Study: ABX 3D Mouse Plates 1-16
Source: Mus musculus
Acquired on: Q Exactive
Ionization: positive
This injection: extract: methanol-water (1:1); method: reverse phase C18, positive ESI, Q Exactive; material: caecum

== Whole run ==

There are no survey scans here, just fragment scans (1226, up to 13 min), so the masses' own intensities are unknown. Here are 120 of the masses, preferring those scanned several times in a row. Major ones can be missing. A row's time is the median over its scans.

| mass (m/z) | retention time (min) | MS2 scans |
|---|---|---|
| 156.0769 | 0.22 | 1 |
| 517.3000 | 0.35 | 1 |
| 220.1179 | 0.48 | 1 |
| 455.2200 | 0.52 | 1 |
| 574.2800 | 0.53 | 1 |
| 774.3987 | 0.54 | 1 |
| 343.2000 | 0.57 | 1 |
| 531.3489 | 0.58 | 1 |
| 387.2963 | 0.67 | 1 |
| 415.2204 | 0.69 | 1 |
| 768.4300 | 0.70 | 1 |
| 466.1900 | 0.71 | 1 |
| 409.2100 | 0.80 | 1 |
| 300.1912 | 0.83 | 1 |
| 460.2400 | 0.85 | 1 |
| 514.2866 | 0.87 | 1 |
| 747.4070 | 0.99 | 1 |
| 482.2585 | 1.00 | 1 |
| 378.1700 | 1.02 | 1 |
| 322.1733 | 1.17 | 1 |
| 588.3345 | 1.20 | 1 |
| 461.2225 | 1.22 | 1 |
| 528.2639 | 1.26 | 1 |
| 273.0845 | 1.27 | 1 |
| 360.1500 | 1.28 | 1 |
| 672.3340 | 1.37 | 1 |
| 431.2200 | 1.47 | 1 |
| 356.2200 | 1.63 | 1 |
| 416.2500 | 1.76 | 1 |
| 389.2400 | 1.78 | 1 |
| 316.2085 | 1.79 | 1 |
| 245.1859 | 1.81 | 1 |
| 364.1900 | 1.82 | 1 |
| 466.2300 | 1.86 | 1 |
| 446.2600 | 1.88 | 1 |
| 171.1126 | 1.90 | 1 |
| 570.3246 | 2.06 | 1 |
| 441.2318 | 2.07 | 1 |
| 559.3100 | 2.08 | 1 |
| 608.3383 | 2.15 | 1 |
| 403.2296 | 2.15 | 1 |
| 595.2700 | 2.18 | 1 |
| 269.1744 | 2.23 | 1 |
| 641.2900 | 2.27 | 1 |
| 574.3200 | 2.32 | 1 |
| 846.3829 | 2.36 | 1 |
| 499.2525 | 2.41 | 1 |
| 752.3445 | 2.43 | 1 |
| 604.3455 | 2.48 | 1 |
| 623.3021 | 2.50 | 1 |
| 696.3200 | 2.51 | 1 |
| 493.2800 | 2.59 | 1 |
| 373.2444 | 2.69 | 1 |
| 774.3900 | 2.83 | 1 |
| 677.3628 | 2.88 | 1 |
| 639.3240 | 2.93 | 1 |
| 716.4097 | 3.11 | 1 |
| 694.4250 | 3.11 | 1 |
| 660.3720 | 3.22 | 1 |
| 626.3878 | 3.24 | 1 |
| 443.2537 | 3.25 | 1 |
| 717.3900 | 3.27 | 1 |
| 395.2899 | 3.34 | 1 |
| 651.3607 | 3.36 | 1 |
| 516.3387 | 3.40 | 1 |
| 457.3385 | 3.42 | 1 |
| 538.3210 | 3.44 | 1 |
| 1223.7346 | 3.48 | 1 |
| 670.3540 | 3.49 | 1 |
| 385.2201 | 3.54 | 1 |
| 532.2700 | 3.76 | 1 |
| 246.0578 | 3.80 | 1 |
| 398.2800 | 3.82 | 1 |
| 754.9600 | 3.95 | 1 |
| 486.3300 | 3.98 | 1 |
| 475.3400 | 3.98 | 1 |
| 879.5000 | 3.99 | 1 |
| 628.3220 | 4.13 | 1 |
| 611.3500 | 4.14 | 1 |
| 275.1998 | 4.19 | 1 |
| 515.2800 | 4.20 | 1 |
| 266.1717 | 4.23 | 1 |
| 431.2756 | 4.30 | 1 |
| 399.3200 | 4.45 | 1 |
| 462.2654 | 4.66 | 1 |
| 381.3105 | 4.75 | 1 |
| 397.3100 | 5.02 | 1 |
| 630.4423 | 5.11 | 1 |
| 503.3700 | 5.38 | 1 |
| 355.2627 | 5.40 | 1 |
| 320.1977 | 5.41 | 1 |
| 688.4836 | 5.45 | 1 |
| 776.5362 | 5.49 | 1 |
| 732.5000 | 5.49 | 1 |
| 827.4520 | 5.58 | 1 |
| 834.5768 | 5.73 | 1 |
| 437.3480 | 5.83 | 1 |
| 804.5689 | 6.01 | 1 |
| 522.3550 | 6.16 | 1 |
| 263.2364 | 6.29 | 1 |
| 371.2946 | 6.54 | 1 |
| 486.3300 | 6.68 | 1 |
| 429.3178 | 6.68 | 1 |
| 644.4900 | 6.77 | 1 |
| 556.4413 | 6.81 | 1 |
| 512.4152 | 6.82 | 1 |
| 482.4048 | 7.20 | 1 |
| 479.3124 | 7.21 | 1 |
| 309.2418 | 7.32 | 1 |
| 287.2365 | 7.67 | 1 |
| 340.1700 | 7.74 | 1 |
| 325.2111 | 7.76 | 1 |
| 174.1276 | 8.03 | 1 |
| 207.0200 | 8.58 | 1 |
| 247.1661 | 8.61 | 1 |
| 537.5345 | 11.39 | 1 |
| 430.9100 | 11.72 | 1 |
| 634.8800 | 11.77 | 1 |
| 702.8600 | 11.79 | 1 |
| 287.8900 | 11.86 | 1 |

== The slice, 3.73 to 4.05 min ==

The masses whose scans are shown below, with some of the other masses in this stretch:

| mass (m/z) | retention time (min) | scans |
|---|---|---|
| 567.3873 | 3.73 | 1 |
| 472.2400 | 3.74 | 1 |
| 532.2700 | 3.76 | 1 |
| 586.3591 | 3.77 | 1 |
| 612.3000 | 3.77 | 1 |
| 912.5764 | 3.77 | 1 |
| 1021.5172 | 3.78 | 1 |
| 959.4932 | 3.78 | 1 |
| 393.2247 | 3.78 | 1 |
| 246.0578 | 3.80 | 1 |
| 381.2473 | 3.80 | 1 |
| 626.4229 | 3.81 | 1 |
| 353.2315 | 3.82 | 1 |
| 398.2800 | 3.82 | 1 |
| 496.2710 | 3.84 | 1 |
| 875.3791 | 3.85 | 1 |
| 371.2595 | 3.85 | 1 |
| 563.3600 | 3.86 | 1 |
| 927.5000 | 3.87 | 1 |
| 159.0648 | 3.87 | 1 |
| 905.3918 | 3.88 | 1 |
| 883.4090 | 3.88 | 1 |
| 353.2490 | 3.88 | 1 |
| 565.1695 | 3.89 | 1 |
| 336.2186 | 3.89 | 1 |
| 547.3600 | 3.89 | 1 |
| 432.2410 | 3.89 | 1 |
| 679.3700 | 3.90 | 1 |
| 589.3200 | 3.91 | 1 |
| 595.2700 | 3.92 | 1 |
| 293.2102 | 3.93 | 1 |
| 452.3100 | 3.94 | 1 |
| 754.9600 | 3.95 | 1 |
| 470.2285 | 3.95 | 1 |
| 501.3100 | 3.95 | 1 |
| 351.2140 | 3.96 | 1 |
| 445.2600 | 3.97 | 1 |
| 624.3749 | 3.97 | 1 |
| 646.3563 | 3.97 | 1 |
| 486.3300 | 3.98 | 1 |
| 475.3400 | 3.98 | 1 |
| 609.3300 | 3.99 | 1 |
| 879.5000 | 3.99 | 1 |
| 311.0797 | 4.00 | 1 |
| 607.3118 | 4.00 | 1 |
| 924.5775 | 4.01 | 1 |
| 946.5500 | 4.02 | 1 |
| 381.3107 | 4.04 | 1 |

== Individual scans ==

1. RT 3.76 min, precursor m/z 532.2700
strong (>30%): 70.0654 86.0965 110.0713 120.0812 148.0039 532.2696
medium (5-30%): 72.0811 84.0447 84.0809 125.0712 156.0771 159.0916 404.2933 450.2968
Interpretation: Fragments with one fitting formula: 159.0916 C10H11N2+, 156.0771 C6H10N3O2+, 125.0712 C6H9N2O+, 120.0812 C8H10N+, 110.0713 C5H8N3+, 86.0965 C5H12N+, 84.0809 C5H10N+, 84.0447 C4H6NO+, 72.0811 C4H10N+, 70.0654 C4H8N+. Possible markers: 159.0916 (tryptophan immonium), 120.0812 (phenylalanine immonium), 110.0713 (histidine immonium). Tentative formulas, best first: C24H42N3O8S+, score 0.18. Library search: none.

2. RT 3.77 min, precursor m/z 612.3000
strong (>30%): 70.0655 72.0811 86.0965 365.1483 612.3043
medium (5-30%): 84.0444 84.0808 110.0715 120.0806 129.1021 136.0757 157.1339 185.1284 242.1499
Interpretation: Fragments with one fitting formula: 157.1339 C8H17N2O+, 136.0757 C8H10NO+, 120.0806 C8H10N+, 110.0715 C5H8N3+, 86.0965 C5H12N+, 84.0808 C5H10N+, 84.0444 C4H6NO+, 72.0811 C4H10N+, 70.0655 C4H8N+. Possible markers: 120.0806 (phenylalanine immonium), 86.0965 (leucine or isoleucine immonium), 70.0655 (proline immonium). No formula scored well. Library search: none.

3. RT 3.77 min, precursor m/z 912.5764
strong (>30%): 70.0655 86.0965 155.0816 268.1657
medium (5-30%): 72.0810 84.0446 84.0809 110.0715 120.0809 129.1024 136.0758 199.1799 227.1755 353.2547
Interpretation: Fragments with one fitting formula: 155.0816 C7H11N2O2+, 136.0758 C8H10NO+, 120.0809 C8H10N+, 110.0715 C5H8N3+, 86.0965 C5H12N+, 84.0809 C5H10N+, 84.0446 C4H6NO+, 72.0810 C4H10N+, 70.0655 C4H8N+. Possible markers: 136.0758 (tyrosine immonium), 120.0809 (phenylalanine immonium), 110.0715 (histidine immonium). No formula scored well. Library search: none.

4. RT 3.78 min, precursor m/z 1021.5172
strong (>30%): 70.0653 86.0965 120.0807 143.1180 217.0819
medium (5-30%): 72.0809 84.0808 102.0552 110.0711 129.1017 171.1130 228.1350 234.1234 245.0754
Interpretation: Ion formula probably C46H73N10O16+. Estimated probability 0.69.
Fragment ions:
- 70.0653 = C4H8N+
- 72.0809 = C4H10N+
- 84.0808 = C5H10N+
- 86.0965 = C5H12N+
- 102.0552 = C4H8NO2+
- 110.0711 = C5H8N3+
- 120.0807 = C8H10N+
- 143.1180 = C7H15N2O+
- 171.1130 = C8H15N2O2+
- 217.0819 = C8H13N2O5+
- 228.1350 = C10H18N3O3+
- 234.1234 = C12H16N3O2+

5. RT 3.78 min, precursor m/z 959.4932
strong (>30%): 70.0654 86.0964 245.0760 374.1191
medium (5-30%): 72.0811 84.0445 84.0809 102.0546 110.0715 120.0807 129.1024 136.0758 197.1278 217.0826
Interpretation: Fragments with one fitting formula: 136.0758 C8H10NO+, 120.0807 C8H10N+, 110.0715 C5H8N3+, 102.0546 C4H8NO2+, 86.0964 C5H12N+, 84.0809 C5H10N+, 84.0445 C4H6NO+, 72.0811 C4H10N+, 70.0654 C4H8N+. Possible markers: 120.0807 (phenylalanine immonium), 110.0715 (histidine immonium), 86.0964 (leucine or isoleucine immonium). No formula scored well. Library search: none.

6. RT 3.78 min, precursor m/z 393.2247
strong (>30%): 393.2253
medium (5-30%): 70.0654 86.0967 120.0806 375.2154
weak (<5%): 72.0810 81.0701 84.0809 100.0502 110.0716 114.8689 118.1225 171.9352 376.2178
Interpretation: Neutral losses: H2O to 375.2154. Fragments with one fitting formula: 120.0806 C8H10N+, 118.1225 C6H16NO+, 86.0967 C5H12N+, 84.0809 C5H10N+, 81.0701 C6H9+, 72.0810 C4H10N+, 70.0654 C4H8N+. Possible markers: 120.0806 (phenylalanine immonium), 86.0967 (leucine or isoleucine immonium), 70.0654 (proline immonium). No formula scored well. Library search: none.

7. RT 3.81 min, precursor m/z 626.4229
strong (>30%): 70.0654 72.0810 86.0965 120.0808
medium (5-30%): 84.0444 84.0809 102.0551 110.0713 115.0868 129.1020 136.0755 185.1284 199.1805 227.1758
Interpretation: Composition C30H56N7O7+; not identified further. Estimated probability 0.96. Likely class: Carboxylic acids and derivatives. This scan alone may not settle the call.
Fragment ions:
- 70.0654 = C4H8N+
- 72.0810 = C4H10N+
- 84.0444 = C4H6NO+
- 84.0809 = C5H10N+
- 86.0965 = C5H12N+
- 102.0551 = C4H8NO2+
- 110.0713 = C5H8N3+
- 115.0868 = C5H11N2O+
- 120.0808 = C8H10N+
- 136.0755 = C8H10NO+
- 185.1284 = C9H17N2O2+
- 199.1805 = C11H23N2O+
- 227.1758 = C12H23N2O2+

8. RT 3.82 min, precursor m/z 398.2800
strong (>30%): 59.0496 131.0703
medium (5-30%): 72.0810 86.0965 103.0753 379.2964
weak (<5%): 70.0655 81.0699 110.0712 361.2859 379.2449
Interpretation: Fragments with one fitting formula: 131.0703 C6H11O3+, 103.0753 C5H11O2+, 86.0965 C5H12N+, 72.0810 C4H10N+, 59.0496 C3H7O+. Possible markers: 86.0965 (leucine or isoleucine immonium). No formula scored well. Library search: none.

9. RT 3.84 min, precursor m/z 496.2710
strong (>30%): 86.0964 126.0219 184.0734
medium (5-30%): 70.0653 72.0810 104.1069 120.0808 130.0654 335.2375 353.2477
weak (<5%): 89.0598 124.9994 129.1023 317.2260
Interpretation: Fragments with one fitting formula: 130.0654 C9H8N+, 120.0808 C8H10N+, 104.1069 C5H14NO+, 86.0964 C5H12N+, 72.0810 C4H10N+, 70.0653 C4H8N+. Possible markers: 104.1069 (choline), 70.0653 (proline immonium). No formula scored well. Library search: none.

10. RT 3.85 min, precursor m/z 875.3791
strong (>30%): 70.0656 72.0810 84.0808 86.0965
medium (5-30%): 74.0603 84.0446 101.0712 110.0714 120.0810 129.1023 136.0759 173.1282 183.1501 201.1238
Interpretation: Fragments with one fitting formula: 136.0759 C8H10NO+, 120.0810 C8H10N+, 110.0714 C5H8N3+, 101.0712 C4H9N2O+, 86.0965 C5H12N+, 84.0808 C5H10N+, 84.0446 C4H6NO+, 74.0603 C3H8NO+, 72.0810 C4H10N+, 70.0656 C4H8N+. Possible markers: 136.0759 (tyrosine immonium), 120.0810 (phenylalanine immonium), 110.0714 (histidine immonium). No formula scored well. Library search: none.

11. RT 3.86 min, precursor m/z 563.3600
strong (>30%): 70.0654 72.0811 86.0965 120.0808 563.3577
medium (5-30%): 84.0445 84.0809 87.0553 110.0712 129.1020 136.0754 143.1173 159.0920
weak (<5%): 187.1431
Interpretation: Fragments with one fitting formula: 159.0920 C10H11N2+, 136.0754 C8H10NO+, 120.0808 C8H10N+, 110.0712 C5H8N3+, 87.0553 C3H7N2O+, 86.0965 C5H12N+, 84.0809 C5H10N+, 84.0445 C4H6NO+, 72.0811 C4H10N+, 70.0654 C4H8N+. Possible markers: 120.0808 (phenylalanine immonium), 110.0712 (histidine immonium), 86.0965 (leucine or isoleucine immonium). No formula scored well. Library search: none.

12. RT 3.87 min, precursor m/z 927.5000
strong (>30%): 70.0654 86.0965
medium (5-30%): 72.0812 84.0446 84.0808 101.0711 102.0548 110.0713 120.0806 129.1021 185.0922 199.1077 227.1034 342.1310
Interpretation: Fragments with one fitting formula: 120.0806 C8H10N+, 110.0713 C5H8N3+, 102.0548 C4H8NO2+, 101.0711 C4H9N2O+, 86.0965 C5H12N+, 84.0808 C5H10N+, 84.0446 C4H6NO+, 72.0812 C4H10N+, 70.0654 C4H8N+. Possible markers: 120.0806 (phenylalanine immonium), 110.0713 (histidine immonium), 86.0965 (leucine or isoleucine immonium). No formula scored well. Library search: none.

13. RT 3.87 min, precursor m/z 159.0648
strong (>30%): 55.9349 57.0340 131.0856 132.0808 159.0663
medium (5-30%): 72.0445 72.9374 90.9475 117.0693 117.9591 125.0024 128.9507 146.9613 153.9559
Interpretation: Likely formula C7H10O4 ([M+H]+, ion C7H11O4+).

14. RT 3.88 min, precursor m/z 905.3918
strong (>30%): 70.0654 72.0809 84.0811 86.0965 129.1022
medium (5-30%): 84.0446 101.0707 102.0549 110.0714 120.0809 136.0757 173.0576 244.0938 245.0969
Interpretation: Fragments with one fitting formula: 136.0757 C8H10NO+, 120.0809 C8H10N+, 110.0714 C5H8N3+, 102.0549 C4H8NO2+, 101.0707 C4H9N2O+, 86.0965 C5H12N+, 84.0811 C5H10N+, 84.0446 C4H6NO+, 72.0809 C4H10N+, 70.0654 C4H8N+. Possible markers: 136.0757 (tyrosine immonium), 120.0809 (phenylalanine immonium), 86.0965 (leucine or isoleucine immonium). No formula scored well. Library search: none.

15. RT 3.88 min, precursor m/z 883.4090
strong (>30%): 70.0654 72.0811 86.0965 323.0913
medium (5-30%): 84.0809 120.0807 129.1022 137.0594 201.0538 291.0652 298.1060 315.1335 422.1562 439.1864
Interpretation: Fragments with one fitting formula: 120.0807 C8H10N+, 86.0965 C5H12N+, 84.0809 C5H10N+, 72.0811 C4H10N+, 70.0654 C4H8N+. Possible markers: 120.0807 (phenylalanine immonium), 86.0965 (leucine or isoleucine immonium), 70.0654 (proline immonium). No formula scored well. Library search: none.

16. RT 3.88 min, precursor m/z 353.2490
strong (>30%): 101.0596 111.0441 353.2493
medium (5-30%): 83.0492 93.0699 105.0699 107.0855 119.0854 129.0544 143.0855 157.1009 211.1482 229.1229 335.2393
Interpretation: Neutral losses: H2O to 335.2393. Fragments with one fitting formula: 157.1009 C12H13+, 143.0855 C11H11+, 129.0544 C6H9O3+, 119.0854 C9H11+, 111.0441 C6H7O2+, 107.0855 C8H11+, 105.0699 C8H9+, 101.0596 C5H9O2+, 93.0699 C7H9+, 83.0492 C5H7O+. No formula scored well. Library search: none.

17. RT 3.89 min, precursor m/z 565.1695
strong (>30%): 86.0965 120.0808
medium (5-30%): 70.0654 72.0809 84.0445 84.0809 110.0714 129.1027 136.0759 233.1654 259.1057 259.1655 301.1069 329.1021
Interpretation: Fragments with one fitting formula: 136.0759 C8H10NO+, 120.0808 C8H10N+, 110.0714 C5H8N3+, 86.0965 C5H12N+, 84.0809 C5H10N+, 84.0445 C4H6NO+, 72.0809 C4H10N+, 70.0654 C4H8N+. Possible markers: 120.0808 (phenylalanine immonium), 110.0714 (histidine immonium), 86.0965 (leucine or isoleucine immonium). No formula scored well. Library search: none.

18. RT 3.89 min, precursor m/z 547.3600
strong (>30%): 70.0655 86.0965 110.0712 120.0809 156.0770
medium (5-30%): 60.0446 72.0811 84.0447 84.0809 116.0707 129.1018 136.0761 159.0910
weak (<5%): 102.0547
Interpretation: Fragments with one fitting formula: 156.0770 C6H10N3O2+, 136.0761 C8H10NO+, 120.0809 C8H10N+, 116.0707 C5H10NO2+, 110.0712 C5H8N3+, 86.0965 C5H12N+, 84.0809 C5H10N+, 84.0447 C4H6NO+, 72.0811 C4H10N+, 70.0655 C4H8N+, 60.0446 C2H6NO+. Possible markers: 120.0809 (phenylalanine immonium), 110.0712 (histidine immonium), 86.0965 (leucine or isoleucine immonium). Tentative formulas, best first: C28H47N6O5+, score 0.11. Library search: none.

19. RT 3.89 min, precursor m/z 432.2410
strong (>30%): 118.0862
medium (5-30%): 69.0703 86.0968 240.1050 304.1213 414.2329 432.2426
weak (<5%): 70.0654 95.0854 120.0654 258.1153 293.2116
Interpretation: Ion formula probably C21H38NO6S+. This scan alone may not settle the call. Estimated probability 0.72.
Fragment ions:
- 69.0703 = C5H9+
- 70.0654 = C4H8N+
- 86.0968 = C5H12N+
- 95.0854 = C7H11+
- 118.0862 = C5H12NO2+
- 240.1050 = C12H18NO2S+
- 293.2116 = C18H29O3+
- 304.1213 = C13H22NO5S+
- 432.2426 = C21H38NO6S+ precursor

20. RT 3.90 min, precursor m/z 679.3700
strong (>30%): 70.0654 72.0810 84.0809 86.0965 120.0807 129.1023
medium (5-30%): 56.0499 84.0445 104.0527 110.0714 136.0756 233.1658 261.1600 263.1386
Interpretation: Fragments with one fitting formula: 136.0756 C8H10NO+, 120.0807 C8H10N+, 110.0714 C5H8N3+, 86.0965 C5H12N+, 84.0809 C5H10N+, 84.0445 C4H6NO+, 72.0810 C4H10N+, 70.0654 C4H8N+, 56.0499 C3H6N+. Possible markers: 136.0756 (tyrosine immonium), 120.0807 (phenylalanine immonium), 110.0714 (histidine immonium). No formula scored well. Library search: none.

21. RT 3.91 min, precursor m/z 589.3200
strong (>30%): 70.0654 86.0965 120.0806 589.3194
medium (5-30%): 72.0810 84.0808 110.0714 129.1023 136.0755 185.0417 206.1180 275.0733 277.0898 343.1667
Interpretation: Tentative formulas, best first: C25H45N6O10+, score 0.63. The first would be C25H44N6O10 as [M+H]+. If C25H45N6O10+: assigned ions: 277.0898 C7H13N6O6+, 275.0733 C7H11N6O6+, 206.1180 C12H16NO2+, 136.0755 C8H10NO+, 120.0806 C8H10N+, 110.0714 C5H8N3+, 86.0965 C5H12N+, 84.0808 C5H10N+, 72.0810 C4H10N+, 70.0654 C4H8N+. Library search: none.

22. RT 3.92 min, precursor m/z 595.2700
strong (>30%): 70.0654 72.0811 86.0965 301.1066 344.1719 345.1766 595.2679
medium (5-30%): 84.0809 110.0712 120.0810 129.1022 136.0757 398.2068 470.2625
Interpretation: Fragments with one fitting formula: 136.0757 C8H10NO+, 120.0810 C8H10N+, 110.0712 C5H8N3+, 86.0965 C5H12N+, 84.0809 C5H10N+, 72.0811 C4H10N+, 70.0654 C4H8N+. Possible markers: 120.0810 (phenylalanine immonium), 110.0712 (histidine immonium), 86.0965 (leucine or isoleucine immonium). No formula scored well. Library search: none.

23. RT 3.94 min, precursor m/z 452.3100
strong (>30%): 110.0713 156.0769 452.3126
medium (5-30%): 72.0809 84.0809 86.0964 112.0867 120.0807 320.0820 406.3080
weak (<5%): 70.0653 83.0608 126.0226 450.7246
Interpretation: Ion formula probably C24H42N3O5+. Estimated probability 0.62.
Fragment ions:
- 70.0653 = C4H8N+
- 72.0809 = C4H10N+
- 83.0608 = C4H7N2+
- 84.0809 = C5H10N+
- 86.0964 = C5H12N+
- 110.0713 = C5H8N3+
- 112.0867 = C5H10N3+
- 120.0807 = C8H10N+
- 156.0769 = C6H10N3O2+
- 406.3080 = C23H40N3O3+
- 452.3126 = C24H42N3O5+ precursor
Structure candidates for C24H41N3O5 [M+H]+, most likely first:
- O=C(O)CCCCCCCCCCCCCCCCC(=O)NC(Cc1cnc[nH]1)C(=O)O (in silico) (0.21)
- not listed (0.79)

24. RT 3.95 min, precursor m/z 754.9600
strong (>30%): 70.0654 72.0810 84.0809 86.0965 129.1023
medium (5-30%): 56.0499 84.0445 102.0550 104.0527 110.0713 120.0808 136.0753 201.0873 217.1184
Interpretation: Fragments with one fitting formula: 120.0808 C8H10N+, 110.0713 C5H8N3+, 102.0550 C4H8NO2+, 86.0965 C5H12N+, 84.0809 C5H10N+, 84.0445 C4H6NO+, 72.0810 C4H10N+, 70.0654 C4H8N+, 56.0499 C3H6N+. Possible markers: 120.0808 (phenylalanine immonium), 110.0713 (histidine immonium), 86.0965 (leucine or isoleucine immonium). No formula scored well. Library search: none.

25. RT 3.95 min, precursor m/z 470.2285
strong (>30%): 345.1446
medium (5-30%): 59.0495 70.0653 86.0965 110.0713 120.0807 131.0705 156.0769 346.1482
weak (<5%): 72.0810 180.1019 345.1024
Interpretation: Tentative formulas, best first: C25H32N3O6+, score 0.52. The first would be C25H31N3O6 as [M+H]+. If C25H32N3O6+: peaks explained: 345.1446 C18H21N2O5+, 180.1019 C10H14NO2+, 156.0769 C6H10N3O2+, 131.0705 C6H11O3+, 120.0807 C8H10N+, 110.0713 C5H8N3+, 86.0965 C5H12N+, 72.0810 C4H10N+, 70.0653 C4H8N+, 59.0495 C3H7O+. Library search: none.

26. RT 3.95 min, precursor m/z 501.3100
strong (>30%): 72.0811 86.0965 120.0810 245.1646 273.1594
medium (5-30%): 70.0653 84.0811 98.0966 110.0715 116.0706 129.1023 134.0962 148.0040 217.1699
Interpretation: Fragments with one fitting formula: 134.0962 C9H12N+, 120.0810 C8H10N+, 116.0706 C5H10NO2+, 110.0715 C5H8N3+, 98.0966 C6H12N+, 86.0965 C5H12N+, 84.0811 C5H10N+, 72.0811 C4H10N+, 70.0653 C4H8N+. Possible markers: 120.0810 (phenylalanine immonium), 110.0715 (histidine immonium), 86.0965 (leucine or isoleucine immonium). Tentative formulas, best first: C32H41N2O3+, score 0.22. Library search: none.

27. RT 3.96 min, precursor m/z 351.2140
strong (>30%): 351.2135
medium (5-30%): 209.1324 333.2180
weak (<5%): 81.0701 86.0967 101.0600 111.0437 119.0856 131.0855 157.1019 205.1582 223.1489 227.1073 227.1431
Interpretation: Fragments with one fitting formula: 131.0855 C10H11+, 119.0856 C9H11+, 111.0437 C6H7O2+, 101.0600 C5H9O2+, 86.0967 C5H12N+, 81.0701 C6H9+. Possible markers: 86.0967 (leucine or isoleucine immonium). No formula scored well. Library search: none.

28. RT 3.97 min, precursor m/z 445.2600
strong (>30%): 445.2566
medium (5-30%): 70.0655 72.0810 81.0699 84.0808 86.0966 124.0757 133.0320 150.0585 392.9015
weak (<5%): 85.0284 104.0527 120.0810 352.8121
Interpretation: Fragments with one fitting formula: 124.0757 C7H10NO+, 120.0810 C8H10N+, 86.0966 C5H12N+, 85.0284 C4H5O2+, 84.0808 C5H10N+, 81.0699 C6H9+, 72.0810 C4H10N+, 70.0655 C4H8N+. Possible markers: 120.0810 (phenylalanine immonium), 86.0966 (leucine or isoleucine immonium), 84.0808 (lysine or pipecolate immonium). No formula scored well. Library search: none.

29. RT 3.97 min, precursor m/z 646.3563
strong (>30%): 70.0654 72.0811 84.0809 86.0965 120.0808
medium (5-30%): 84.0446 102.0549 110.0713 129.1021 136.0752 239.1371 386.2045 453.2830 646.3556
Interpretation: Likely formula C34H49N5O6 ([M+Na]+, ion C34H49N5NaO6+). Estimated probability 0.85. Likely class: Carboxylic acids and derivatives. Another ion of the same compound would help confirm this.
Fragment ions:
- 70.0654 = C4H8N+
- 72.0811 = C4H10N+
- 84.0446 = C4H6NO+
- 84.0809 = C5H10N+
- 86.0965 = C5H12N+
- 102.0549 = C4H8NO2+
- 110.0713 = C5H8N3+
- 120.0808 = C8H10N+
- 136.0752 = C8H10NO+
- 239.1371 = C10H20N2NaO3+
- 453.2830 = C24H38N4NaO3+
- 646.3556 = C34H49N5NaO6+ precursor

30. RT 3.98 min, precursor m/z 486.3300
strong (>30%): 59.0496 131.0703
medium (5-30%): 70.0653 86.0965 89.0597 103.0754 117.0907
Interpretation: Fragments with one fitting formula: 131.0703 C6H11O3+, 117.0907 C6H13O2+, 103.0754 C5H11O2+, 89.0597 C4H9O2+, 86.0965 C5H12N+, 70.0653 C4H8N+, 59.0496 C3H7O+. Possible markers: 86.0965 (leucine or isoleucine immonium). No formula scored well. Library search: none.

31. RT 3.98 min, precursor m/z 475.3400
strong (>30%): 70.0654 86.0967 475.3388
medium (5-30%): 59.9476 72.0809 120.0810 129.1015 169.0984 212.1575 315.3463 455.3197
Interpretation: Fragments with one fitting formula: 120.0810 C8H10N+, 86.0967 C5H12N+, 72.0809 C4H10N+, 70.0654 C4H8N+. Possible markers: 120.0810 (phenylalanine immonium), 86.0967 (leucine or isoleucine immonium), 70.0654 (proline immonium). No formula scored well. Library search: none.

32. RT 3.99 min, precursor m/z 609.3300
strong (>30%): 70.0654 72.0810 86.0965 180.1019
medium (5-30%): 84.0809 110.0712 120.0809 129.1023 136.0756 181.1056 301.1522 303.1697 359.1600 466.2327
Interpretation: Ion formula probably C33H45N4O7+. Estimated probability 0.52.
Fragment ions:
- 70.0654 = C4H8N+
- 72.0810 = C4H10N+
- 84.0809 = C5H10N+
- 86.0965 = C5H12N+
- 110.0712 = C5H8N3+
- 120.0809 = C8H10N+
- 136.0756 = C8H10NO+
- 180.1019 = C10H14NO2+
- 303.1697 = C17H23N2O3+
- 359.1600 = C19H23N2O5+
- 466.2327 = C26H32N3O5+

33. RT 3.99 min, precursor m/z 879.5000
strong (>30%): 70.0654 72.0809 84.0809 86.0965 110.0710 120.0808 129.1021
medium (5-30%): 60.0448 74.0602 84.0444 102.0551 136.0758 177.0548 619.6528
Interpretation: Fragments with one fitting formula: 136.0758 C8H10NO+, 120.0808 C8H10N+, 110.0710 C5H8N3+, 102.0551 C4H8NO2+, 86.0965 C5H12N+, 84.0809 C5H10N+, 84.0444 C4H6NO+, 74.0602 C3H8NO+, 72.0809 C4H10N+, 70.0654 C4H8N+, 60.0448 C2H6NO+. Possible markers: 136.0758 (tyrosine immonium), 120.0808 (phenylalanine immonium), 110.0710 (histidine immonium). No formula scored well. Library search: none.

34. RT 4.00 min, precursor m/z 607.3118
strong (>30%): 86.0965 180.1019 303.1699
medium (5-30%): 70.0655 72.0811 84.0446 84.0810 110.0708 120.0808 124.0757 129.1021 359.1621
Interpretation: Likely formula C33H42N4O7 ([M+H]+, ion C33H43N4O7+). Estimated probability 0.80. Likely class: Tetrapyrroles and derivatives. This scan alone may not settle the call.
Fragment ions:
- 70.0655 = C4H8N+
- 72.0811 = C4H10N+
- 84.0446 = C4H6NO+
- 84.0810 = C5H10N+
- 86.0965 = C5H12N+
- 110.0708 = C5H8N3+
- 120.0808 = C8H10N+
- 124.0757 = C7H10NO+
- 180.1019 = C10H14NO2+
- 303.1699 = C17H23N2O3+

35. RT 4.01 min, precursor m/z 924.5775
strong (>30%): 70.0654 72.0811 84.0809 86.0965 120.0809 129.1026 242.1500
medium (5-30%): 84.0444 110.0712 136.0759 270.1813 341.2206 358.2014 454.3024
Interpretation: Fragments with one fitting formula: 136.0759 C8H10NO+, 120.0809 C8H10N+, 110.0712 C5H8N3+, 86.0965 C5H12N+, 84.0809 C5H10N+, 84.0444 C4H6NO+, 72.0811 C4H10N+, 70.0654 C4H8N+. Possible markers: 120.0809 (phenylalanine immonium), 110.0712 (histidine immonium), 86.0965 (leucine or isoleucine immonium). No formula scored well. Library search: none.

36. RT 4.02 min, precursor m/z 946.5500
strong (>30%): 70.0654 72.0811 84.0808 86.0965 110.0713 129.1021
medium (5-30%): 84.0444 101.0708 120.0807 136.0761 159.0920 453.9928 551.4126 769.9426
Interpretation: Fragments with one fitting formula: 159.0920 C10H11N2+, 136.0761 C8H10NO+, 120.0807 C8H10N+, 110.0713 C5H8N3+, 101.0708 C4H9N2O+, 86.0965 C5H12N+, 84.0808 C5H10N+, 84.0444 C4H6NO+, 72.0811 C4H10N+, 70.0654 C4H8N+. Possible markers: 120.0807 (phenylalanine immonium), 110.0713 (histidine immonium), 86.0965 (leucine or isoleucine immonium). No formula scored well. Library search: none.

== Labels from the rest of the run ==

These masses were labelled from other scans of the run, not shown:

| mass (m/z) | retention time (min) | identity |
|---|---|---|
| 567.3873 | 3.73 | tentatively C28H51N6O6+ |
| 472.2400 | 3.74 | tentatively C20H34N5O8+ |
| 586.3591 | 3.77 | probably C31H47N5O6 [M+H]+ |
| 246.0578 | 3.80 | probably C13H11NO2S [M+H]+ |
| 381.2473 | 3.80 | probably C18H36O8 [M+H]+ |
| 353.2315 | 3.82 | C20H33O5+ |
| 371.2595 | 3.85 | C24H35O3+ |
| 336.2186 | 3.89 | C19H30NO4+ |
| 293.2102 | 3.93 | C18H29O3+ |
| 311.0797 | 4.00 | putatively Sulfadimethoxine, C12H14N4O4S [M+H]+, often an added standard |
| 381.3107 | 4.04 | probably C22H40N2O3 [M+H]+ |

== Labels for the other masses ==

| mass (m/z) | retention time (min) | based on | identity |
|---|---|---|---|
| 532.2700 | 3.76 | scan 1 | unknown |
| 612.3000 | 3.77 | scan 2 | unknown |
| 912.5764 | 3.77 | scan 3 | unknown |
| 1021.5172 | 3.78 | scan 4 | tentatively C46H73N10O16+ |
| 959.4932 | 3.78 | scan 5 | unknown |
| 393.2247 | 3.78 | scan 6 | unknown |
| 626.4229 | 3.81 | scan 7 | probably C30H56N7O7+ |
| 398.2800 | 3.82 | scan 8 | unknown |
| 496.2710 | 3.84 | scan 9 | unknown |
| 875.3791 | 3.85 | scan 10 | unknown |
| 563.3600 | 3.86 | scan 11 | unknown |
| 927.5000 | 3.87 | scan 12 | unknown |
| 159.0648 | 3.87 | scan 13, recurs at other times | probably C7H10O4 [M+H]+ (perhaps background, or a peak's tail) |
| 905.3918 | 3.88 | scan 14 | unknown |
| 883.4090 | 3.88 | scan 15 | unknown |
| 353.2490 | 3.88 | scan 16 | unknown |
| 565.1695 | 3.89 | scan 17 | unknown |
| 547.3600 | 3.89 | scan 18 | unknown |
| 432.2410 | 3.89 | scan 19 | tentatively C21H38NO6S+ |
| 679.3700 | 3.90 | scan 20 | unknown |
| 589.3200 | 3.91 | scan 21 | unknown |
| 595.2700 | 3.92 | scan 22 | unknown |
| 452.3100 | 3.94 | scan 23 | tentatively C24H42N3O5+ |
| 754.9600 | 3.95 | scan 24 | unknown |
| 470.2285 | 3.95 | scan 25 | unknown |
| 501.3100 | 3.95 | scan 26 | unknown |
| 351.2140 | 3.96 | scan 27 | unknown |
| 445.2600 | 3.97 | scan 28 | unknown |
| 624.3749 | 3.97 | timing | probably [M+H]+ of the molecule that gives 646.3563 (C34H49N5O6) |
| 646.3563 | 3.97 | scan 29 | probably C34H49N5O6 [M+Na]+ |
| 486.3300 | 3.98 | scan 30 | unknown |
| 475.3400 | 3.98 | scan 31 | unknown |
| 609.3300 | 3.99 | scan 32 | tentatively C33H45N4O7+ |
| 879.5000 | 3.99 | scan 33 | unknown |
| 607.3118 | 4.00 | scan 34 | probably C33H42N4O7 [M+H]+ |
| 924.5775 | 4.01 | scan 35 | unknown |
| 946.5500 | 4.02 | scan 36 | unknown |

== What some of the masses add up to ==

- At 3.97 min, 2 masses probably come from one molecule, C34H49N5O6: 646.3563 [M+Na]+ and 624.3749 [M+H]+.